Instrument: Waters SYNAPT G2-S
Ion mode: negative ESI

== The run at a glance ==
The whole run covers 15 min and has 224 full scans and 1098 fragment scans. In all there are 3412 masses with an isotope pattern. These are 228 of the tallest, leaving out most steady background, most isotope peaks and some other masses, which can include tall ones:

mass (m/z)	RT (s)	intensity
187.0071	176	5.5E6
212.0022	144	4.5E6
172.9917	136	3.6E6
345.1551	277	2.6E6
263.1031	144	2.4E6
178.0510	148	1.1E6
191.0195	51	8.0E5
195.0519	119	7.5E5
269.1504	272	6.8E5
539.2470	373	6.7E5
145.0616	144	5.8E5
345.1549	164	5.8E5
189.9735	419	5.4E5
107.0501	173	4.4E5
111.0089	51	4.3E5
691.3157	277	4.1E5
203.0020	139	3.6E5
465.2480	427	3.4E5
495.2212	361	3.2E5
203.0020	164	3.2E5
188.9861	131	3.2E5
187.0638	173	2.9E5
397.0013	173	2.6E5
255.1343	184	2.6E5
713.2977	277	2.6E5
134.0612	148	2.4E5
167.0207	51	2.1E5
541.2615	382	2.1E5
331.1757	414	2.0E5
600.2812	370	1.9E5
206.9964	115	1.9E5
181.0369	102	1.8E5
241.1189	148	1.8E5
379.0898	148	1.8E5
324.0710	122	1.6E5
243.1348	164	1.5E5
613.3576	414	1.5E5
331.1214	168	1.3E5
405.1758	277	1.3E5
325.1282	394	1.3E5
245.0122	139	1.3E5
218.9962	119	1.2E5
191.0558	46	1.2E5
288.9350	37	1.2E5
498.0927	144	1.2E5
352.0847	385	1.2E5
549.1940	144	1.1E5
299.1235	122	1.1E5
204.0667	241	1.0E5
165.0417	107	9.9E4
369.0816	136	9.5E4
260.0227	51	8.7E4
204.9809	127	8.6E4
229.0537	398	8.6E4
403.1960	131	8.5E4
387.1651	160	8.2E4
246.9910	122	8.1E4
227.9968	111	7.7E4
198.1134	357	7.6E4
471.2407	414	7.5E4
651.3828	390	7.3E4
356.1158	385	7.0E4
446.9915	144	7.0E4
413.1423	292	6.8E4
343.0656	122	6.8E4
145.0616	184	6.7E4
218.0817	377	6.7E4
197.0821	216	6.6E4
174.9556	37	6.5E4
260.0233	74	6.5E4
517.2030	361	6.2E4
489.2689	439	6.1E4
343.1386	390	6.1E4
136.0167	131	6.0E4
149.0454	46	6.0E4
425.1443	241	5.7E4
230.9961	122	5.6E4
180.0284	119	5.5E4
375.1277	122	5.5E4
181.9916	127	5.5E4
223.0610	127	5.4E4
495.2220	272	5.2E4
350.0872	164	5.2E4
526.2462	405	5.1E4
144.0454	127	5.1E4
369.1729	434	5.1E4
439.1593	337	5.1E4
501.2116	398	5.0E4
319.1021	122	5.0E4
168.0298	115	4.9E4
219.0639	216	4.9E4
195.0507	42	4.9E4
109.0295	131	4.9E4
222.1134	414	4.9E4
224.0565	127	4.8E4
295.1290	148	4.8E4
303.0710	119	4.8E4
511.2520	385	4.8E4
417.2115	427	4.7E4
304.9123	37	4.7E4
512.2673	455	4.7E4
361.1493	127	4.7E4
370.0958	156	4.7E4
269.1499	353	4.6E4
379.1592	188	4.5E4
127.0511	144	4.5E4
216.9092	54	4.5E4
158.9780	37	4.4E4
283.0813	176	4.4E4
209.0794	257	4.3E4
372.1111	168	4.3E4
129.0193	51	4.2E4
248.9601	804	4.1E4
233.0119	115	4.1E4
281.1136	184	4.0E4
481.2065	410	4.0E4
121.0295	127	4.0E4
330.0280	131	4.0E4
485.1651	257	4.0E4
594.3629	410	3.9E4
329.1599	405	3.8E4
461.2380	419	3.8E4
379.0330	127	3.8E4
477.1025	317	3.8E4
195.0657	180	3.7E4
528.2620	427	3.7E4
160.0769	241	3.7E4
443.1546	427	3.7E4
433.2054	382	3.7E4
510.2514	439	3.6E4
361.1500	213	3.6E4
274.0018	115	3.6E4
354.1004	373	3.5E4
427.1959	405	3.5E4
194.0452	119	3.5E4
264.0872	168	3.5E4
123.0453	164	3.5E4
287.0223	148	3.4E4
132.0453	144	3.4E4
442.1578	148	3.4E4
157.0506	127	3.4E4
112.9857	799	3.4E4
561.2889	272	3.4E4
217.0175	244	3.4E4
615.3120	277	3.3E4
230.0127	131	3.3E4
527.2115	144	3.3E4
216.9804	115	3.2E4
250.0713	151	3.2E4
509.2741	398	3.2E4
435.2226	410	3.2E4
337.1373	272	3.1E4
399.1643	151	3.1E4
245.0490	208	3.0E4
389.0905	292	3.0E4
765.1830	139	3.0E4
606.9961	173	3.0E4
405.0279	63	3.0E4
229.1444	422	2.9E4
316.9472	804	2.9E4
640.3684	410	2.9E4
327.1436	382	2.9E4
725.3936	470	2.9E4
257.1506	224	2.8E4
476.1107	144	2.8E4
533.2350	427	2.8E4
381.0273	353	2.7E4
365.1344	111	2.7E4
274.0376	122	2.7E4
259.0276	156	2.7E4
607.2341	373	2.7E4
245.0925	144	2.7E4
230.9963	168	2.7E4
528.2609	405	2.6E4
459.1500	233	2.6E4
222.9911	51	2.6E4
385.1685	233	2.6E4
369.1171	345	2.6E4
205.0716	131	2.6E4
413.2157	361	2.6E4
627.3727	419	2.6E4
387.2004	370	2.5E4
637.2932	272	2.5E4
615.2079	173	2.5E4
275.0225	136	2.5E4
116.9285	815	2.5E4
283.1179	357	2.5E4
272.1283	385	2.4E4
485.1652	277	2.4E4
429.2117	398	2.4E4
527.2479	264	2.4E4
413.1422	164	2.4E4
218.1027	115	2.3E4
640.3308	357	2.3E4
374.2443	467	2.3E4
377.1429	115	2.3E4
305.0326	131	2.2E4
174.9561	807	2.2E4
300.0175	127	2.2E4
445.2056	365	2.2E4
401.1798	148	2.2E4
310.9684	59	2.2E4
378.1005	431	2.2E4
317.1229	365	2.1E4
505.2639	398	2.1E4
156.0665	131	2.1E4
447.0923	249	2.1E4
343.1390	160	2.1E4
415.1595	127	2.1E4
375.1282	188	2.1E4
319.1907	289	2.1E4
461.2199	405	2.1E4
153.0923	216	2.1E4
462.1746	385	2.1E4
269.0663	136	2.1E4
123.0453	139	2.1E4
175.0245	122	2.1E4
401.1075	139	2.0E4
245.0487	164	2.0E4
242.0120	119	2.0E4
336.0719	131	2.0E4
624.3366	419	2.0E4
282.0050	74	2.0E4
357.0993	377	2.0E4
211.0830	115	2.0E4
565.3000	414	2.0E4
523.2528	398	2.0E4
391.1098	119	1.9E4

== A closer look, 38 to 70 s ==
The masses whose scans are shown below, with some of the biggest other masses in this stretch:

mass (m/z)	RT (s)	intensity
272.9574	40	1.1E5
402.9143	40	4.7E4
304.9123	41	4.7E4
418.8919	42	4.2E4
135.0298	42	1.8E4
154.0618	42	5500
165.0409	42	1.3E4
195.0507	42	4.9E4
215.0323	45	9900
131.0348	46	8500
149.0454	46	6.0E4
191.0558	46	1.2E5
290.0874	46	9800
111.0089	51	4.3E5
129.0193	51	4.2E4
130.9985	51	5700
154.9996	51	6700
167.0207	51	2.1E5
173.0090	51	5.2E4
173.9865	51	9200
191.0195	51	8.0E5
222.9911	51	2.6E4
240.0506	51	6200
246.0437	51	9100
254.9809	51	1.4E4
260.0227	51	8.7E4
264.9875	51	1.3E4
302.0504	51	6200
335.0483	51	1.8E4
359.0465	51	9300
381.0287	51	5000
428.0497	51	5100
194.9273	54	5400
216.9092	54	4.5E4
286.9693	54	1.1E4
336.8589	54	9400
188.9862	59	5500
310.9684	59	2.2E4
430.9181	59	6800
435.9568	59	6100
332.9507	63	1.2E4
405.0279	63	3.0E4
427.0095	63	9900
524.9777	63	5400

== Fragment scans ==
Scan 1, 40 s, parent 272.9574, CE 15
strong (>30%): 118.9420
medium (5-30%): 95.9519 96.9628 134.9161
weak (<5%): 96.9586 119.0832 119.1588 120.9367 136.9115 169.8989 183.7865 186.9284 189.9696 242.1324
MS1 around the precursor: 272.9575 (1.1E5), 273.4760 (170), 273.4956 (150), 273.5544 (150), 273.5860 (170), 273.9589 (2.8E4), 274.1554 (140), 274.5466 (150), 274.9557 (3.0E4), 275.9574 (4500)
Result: Reads as inorganic or metal-containing ion.

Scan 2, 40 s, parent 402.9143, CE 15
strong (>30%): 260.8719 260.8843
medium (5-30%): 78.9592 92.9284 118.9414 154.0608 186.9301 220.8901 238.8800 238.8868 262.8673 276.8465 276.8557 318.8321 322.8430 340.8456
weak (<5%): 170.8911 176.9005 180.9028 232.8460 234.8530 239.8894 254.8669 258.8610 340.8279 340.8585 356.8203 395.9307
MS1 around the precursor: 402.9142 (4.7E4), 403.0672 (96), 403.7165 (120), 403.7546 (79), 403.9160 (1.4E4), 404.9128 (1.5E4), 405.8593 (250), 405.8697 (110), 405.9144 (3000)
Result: Reads as inorganic or metal-containing ion.

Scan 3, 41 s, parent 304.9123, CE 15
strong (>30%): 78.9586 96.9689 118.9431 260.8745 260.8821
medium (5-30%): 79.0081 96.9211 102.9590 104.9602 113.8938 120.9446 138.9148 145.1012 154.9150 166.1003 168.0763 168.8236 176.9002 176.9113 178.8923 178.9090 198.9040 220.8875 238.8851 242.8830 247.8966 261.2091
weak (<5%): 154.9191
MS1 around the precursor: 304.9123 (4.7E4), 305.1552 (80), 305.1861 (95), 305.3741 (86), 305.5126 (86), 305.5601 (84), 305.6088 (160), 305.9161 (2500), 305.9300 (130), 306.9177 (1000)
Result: Reads as inorganic or metal-containing ion. A better scan would help confirm this.

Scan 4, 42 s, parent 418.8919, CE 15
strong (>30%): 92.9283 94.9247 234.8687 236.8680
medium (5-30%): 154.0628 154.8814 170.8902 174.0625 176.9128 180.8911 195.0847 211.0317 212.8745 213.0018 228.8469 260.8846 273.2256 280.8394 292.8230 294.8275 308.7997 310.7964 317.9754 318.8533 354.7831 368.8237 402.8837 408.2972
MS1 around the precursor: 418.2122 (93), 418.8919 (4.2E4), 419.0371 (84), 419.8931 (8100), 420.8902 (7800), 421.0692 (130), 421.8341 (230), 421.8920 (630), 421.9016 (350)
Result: Reads as inorganic or metal-containing ion. A better scan would help confirm this.

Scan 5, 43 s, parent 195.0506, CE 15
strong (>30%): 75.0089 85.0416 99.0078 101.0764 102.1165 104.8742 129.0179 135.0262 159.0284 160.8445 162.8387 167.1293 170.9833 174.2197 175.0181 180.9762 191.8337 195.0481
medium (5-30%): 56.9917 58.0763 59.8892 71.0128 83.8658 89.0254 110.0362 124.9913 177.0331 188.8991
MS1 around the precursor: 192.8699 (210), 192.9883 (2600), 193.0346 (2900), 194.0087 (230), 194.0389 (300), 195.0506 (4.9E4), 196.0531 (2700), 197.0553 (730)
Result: Fragments: 99.0078 C4H3O3-, 75.0089 C2H3O3-, 71.0128 C3H3O2-. The ion is C6H11O7-. Some main peaks are unassigned, so the spectrum may be mixed.

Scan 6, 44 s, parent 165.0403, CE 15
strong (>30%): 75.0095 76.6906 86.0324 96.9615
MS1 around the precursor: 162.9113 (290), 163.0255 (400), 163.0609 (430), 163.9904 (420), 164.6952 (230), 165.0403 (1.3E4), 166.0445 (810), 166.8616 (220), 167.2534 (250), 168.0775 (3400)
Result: Ion C5H9O6-, likely [M-H]- of C5H10O6; structure open. Some main peaks are unassigned, so the spectrum may be mixed.

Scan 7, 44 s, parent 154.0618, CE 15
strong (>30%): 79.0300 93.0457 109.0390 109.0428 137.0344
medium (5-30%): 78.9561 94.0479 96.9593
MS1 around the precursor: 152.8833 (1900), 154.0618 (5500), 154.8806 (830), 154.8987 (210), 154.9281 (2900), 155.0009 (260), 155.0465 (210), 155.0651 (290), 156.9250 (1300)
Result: Precursor loses NH3 to 137.0344, C2H5NO2 to 79.0300. Peaks explained: 93.0457 C5H5N2-, 79.0300 C4H3N2-. [M-H]- of C6H9N3O2; best candidate, uncertain: histidine, NC(Cc1c[nH]cn1)C(=O)O. Some main peaks are unassigned, so the spectrum may be mixed. The spectrum may be mixed.

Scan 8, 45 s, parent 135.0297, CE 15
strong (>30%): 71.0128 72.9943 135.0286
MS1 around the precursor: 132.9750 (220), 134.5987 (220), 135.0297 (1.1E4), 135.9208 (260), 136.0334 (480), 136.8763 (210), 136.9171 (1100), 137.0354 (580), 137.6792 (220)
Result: Precursor loses CH2O2 + H2O to 71.0128. The ion is C4H7O5-. A better scan would help confirm this.
Candidates for C4H8O5 [M-H]-, with the chance of each:
- 3,4,4-trihydroxybutanoic acid, O=C(O)CC(O)C(O)O 0.06
- O=C(O)COCOCO (in silico) 0.05
- Threonic acid, O=C(O)C(O)C(O)CO 0.05
- not listed 0.84

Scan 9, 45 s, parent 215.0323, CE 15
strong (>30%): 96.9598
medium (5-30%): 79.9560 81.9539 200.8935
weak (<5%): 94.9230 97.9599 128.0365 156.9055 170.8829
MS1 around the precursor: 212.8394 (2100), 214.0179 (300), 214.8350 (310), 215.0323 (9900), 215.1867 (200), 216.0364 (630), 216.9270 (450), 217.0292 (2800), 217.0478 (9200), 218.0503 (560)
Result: Best ion formula, uncertain: C6H12ClO6-. Another ion of the same compound would help confirm this. Some main peaks are unassigned, so the spectrum may be mixed.

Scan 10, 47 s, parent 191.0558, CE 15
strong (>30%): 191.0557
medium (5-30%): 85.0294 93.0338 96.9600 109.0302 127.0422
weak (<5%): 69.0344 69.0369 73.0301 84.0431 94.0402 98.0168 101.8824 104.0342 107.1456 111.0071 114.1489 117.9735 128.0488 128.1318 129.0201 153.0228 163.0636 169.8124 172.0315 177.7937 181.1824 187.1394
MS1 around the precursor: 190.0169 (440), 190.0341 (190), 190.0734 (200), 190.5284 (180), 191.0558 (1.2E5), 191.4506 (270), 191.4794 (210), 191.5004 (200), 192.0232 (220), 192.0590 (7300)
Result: Fragment formulas: 129.0201 C5H5O4-, 109.0302 C6H5O2-, 93.0338 C6H5O-, 85.0294 C4H5O2-. [M-H]- of C7H12O6; best candidate, uncertain: Quinic acid, O=C(O)C1(O)CC(O)C(O)C(O)C1.

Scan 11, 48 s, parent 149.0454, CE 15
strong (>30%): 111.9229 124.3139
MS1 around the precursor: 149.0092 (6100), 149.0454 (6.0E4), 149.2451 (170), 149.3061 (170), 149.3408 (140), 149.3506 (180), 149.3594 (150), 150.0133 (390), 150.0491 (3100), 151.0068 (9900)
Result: The ion is C5H9O5-. A better scan would help confirm this. Some main peaks are unassigned, so the spectrum may be mixed.

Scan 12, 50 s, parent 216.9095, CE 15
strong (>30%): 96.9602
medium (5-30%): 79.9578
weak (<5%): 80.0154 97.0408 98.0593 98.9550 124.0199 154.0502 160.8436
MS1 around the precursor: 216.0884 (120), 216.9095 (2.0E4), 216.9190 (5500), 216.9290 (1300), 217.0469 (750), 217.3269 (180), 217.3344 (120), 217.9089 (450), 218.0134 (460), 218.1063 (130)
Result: Reads as inorganic or metal-containing ion. A better scan would help confirm this.

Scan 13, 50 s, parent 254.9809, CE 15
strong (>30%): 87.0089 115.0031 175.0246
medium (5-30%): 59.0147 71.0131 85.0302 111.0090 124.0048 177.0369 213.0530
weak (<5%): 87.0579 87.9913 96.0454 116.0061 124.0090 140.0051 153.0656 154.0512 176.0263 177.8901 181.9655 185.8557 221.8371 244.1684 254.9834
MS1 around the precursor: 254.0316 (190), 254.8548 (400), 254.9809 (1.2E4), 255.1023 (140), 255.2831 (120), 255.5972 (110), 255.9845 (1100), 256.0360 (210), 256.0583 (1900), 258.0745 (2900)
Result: Ion C6H7O9S-, likely [M-H]- of C6H8O9S; structure open.
Candidates for C6H8O9S [M-H]-, with the chance of each:
- ascorbic acid 2-sulfate, O=C1OC(C(O)CO)C(O)=C1OS(=O)(=O)O 0.16
- Ascorbic acid 3-sulfate, O=C1OC(C(O)CO)C(OS(=O)(=O)O)=C1O 0.13
- not listed 0.71

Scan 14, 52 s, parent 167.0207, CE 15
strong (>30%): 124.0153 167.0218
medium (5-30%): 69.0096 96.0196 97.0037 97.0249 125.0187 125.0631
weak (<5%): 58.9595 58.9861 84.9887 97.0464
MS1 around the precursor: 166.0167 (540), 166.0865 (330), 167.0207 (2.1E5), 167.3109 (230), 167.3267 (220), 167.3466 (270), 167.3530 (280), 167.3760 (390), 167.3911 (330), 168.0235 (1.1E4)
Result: Fragments: 124.0153 C4H2N3O2-, 97.0037 C3HN2O2-, 96.0196 C3H2N3O-, 69.0096 C2HN2O-. Uric acid, O=c1[nH]c(=O)c2[nH]c(O)nc2[nH]1; C5H4N4O3, [M-H]-. No standard was run. Class: Imidazopyrimidines.
Candidates for C5H4N4O3 [M-H]-, with the chance of each:
- Uric acid, O=c1[nH]c(=O)c2[nH]c(O)nc2[nH]1 0.92
- not listed 0.08

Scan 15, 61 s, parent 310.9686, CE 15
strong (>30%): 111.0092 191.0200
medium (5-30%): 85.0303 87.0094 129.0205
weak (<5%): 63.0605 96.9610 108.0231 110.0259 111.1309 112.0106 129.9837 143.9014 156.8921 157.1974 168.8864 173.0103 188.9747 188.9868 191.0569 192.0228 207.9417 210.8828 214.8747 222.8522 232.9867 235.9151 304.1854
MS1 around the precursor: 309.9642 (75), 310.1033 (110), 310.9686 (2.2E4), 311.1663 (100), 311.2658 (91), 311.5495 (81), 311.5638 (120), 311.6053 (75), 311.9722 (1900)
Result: Candidate ion formulas, none certain: C8H7O11S- 0.23. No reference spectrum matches.

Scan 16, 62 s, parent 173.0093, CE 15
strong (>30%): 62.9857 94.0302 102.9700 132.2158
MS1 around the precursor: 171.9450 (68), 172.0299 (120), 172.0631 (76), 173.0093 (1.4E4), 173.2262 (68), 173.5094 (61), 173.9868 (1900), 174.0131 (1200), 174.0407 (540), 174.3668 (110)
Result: Best ion formula, uncertain: C6H5O6-. A better scan would help confirm this. Some main peaks are unassigned, so the spectrum may be mixed.

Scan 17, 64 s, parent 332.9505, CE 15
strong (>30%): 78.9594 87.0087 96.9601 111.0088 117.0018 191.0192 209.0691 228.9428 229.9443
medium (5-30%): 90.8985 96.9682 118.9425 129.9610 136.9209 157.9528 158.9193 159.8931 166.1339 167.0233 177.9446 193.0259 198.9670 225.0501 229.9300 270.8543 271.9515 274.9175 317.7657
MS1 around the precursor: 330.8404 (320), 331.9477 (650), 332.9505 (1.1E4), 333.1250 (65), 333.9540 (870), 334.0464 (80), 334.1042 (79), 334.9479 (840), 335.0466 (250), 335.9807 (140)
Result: Formula: undetermined. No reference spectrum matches.

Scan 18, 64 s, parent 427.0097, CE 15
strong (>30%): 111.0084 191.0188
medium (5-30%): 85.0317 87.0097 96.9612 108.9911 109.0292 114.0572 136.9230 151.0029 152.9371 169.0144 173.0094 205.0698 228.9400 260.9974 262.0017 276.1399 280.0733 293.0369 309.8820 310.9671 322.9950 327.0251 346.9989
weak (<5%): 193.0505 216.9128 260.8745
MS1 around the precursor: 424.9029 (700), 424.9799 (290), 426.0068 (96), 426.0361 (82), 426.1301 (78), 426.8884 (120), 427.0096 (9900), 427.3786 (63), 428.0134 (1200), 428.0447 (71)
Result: Formula: undetermined. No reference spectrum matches.

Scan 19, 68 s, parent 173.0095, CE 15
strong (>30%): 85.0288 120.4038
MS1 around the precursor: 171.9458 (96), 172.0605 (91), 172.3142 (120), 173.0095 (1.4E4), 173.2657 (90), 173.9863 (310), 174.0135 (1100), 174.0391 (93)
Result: Ion C6H5O6-, likely [M-H]- of C6H6O6; structure open. A better scan would help confirm this.
Candidates for C6H6O6 [M-H]-, with the chance of each:
- Aconitic acid, O=C(O)C=C(CC(=O)O)C(=O)O 0.15
- 3,4-dioxohexanedioic acid, O=C(O)CC(=O)C(=O)CC(=O)O 0.03
- not listed 0.82

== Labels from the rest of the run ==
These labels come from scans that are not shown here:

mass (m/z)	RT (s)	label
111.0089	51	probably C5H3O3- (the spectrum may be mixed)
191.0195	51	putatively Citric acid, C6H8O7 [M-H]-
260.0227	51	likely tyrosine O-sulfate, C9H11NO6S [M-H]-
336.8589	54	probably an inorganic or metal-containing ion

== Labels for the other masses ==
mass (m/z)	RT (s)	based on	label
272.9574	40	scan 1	probably an inorganic or metal-containing ion
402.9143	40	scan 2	probably an inorganic or metal-containing ion
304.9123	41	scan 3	probably an inorganic or metal-containing ion
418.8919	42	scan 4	probably an inorganic or metal-containing ion
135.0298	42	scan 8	probably C4H7O5-
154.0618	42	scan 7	tentatively histidine, C6H9N3O2 [M-H]- (the spectrum may be mixed)
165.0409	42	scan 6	probably C5H10O6 [M-H]- (the spectrum may be mixed)
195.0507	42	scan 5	probably C6H11O7- (the spectrum may be mixed)
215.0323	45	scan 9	tentatively C6H12ClO6- (the spectrum may be mixed)
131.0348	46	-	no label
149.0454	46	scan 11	probably C5H9O5- (the spectrum may be mixed)
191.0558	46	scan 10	tentatively Quinic acid, C7H12O6 [M-H]-
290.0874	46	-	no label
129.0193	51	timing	probably an in-source fragment of the molecule that gives 191.0558 (tentatively Quinic acid)
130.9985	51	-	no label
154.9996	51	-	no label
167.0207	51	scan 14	Uric acid, C5H4N4O3 [M-H]-
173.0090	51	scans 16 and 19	probably C6H6O6 [M-H]-
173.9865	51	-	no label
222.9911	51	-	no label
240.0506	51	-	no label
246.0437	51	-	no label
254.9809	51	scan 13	probably C6H8O9S [M-H]-
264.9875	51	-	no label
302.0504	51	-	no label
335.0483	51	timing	probably [2M-H]- of the molecule that gives 167.0207 (Uric acid)
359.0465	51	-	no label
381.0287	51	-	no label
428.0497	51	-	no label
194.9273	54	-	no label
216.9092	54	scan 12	probably an inorganic or metal-containing ion
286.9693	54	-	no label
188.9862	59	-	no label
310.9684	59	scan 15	no label
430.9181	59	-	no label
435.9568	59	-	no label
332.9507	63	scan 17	no label
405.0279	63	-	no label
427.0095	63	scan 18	no label
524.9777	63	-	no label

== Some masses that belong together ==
- At 46 s, 2 masses probably come from one molecule, tentatively Quinic acid (C7H12O6): 191.0558 [M-H]- and 129.0193 fragment.
- At 51 s, 2 masses probably come from one molecule, Uric acid (C5H4N4O3): 167.0207 [M-H]- and 335.0483 [2M-H]-.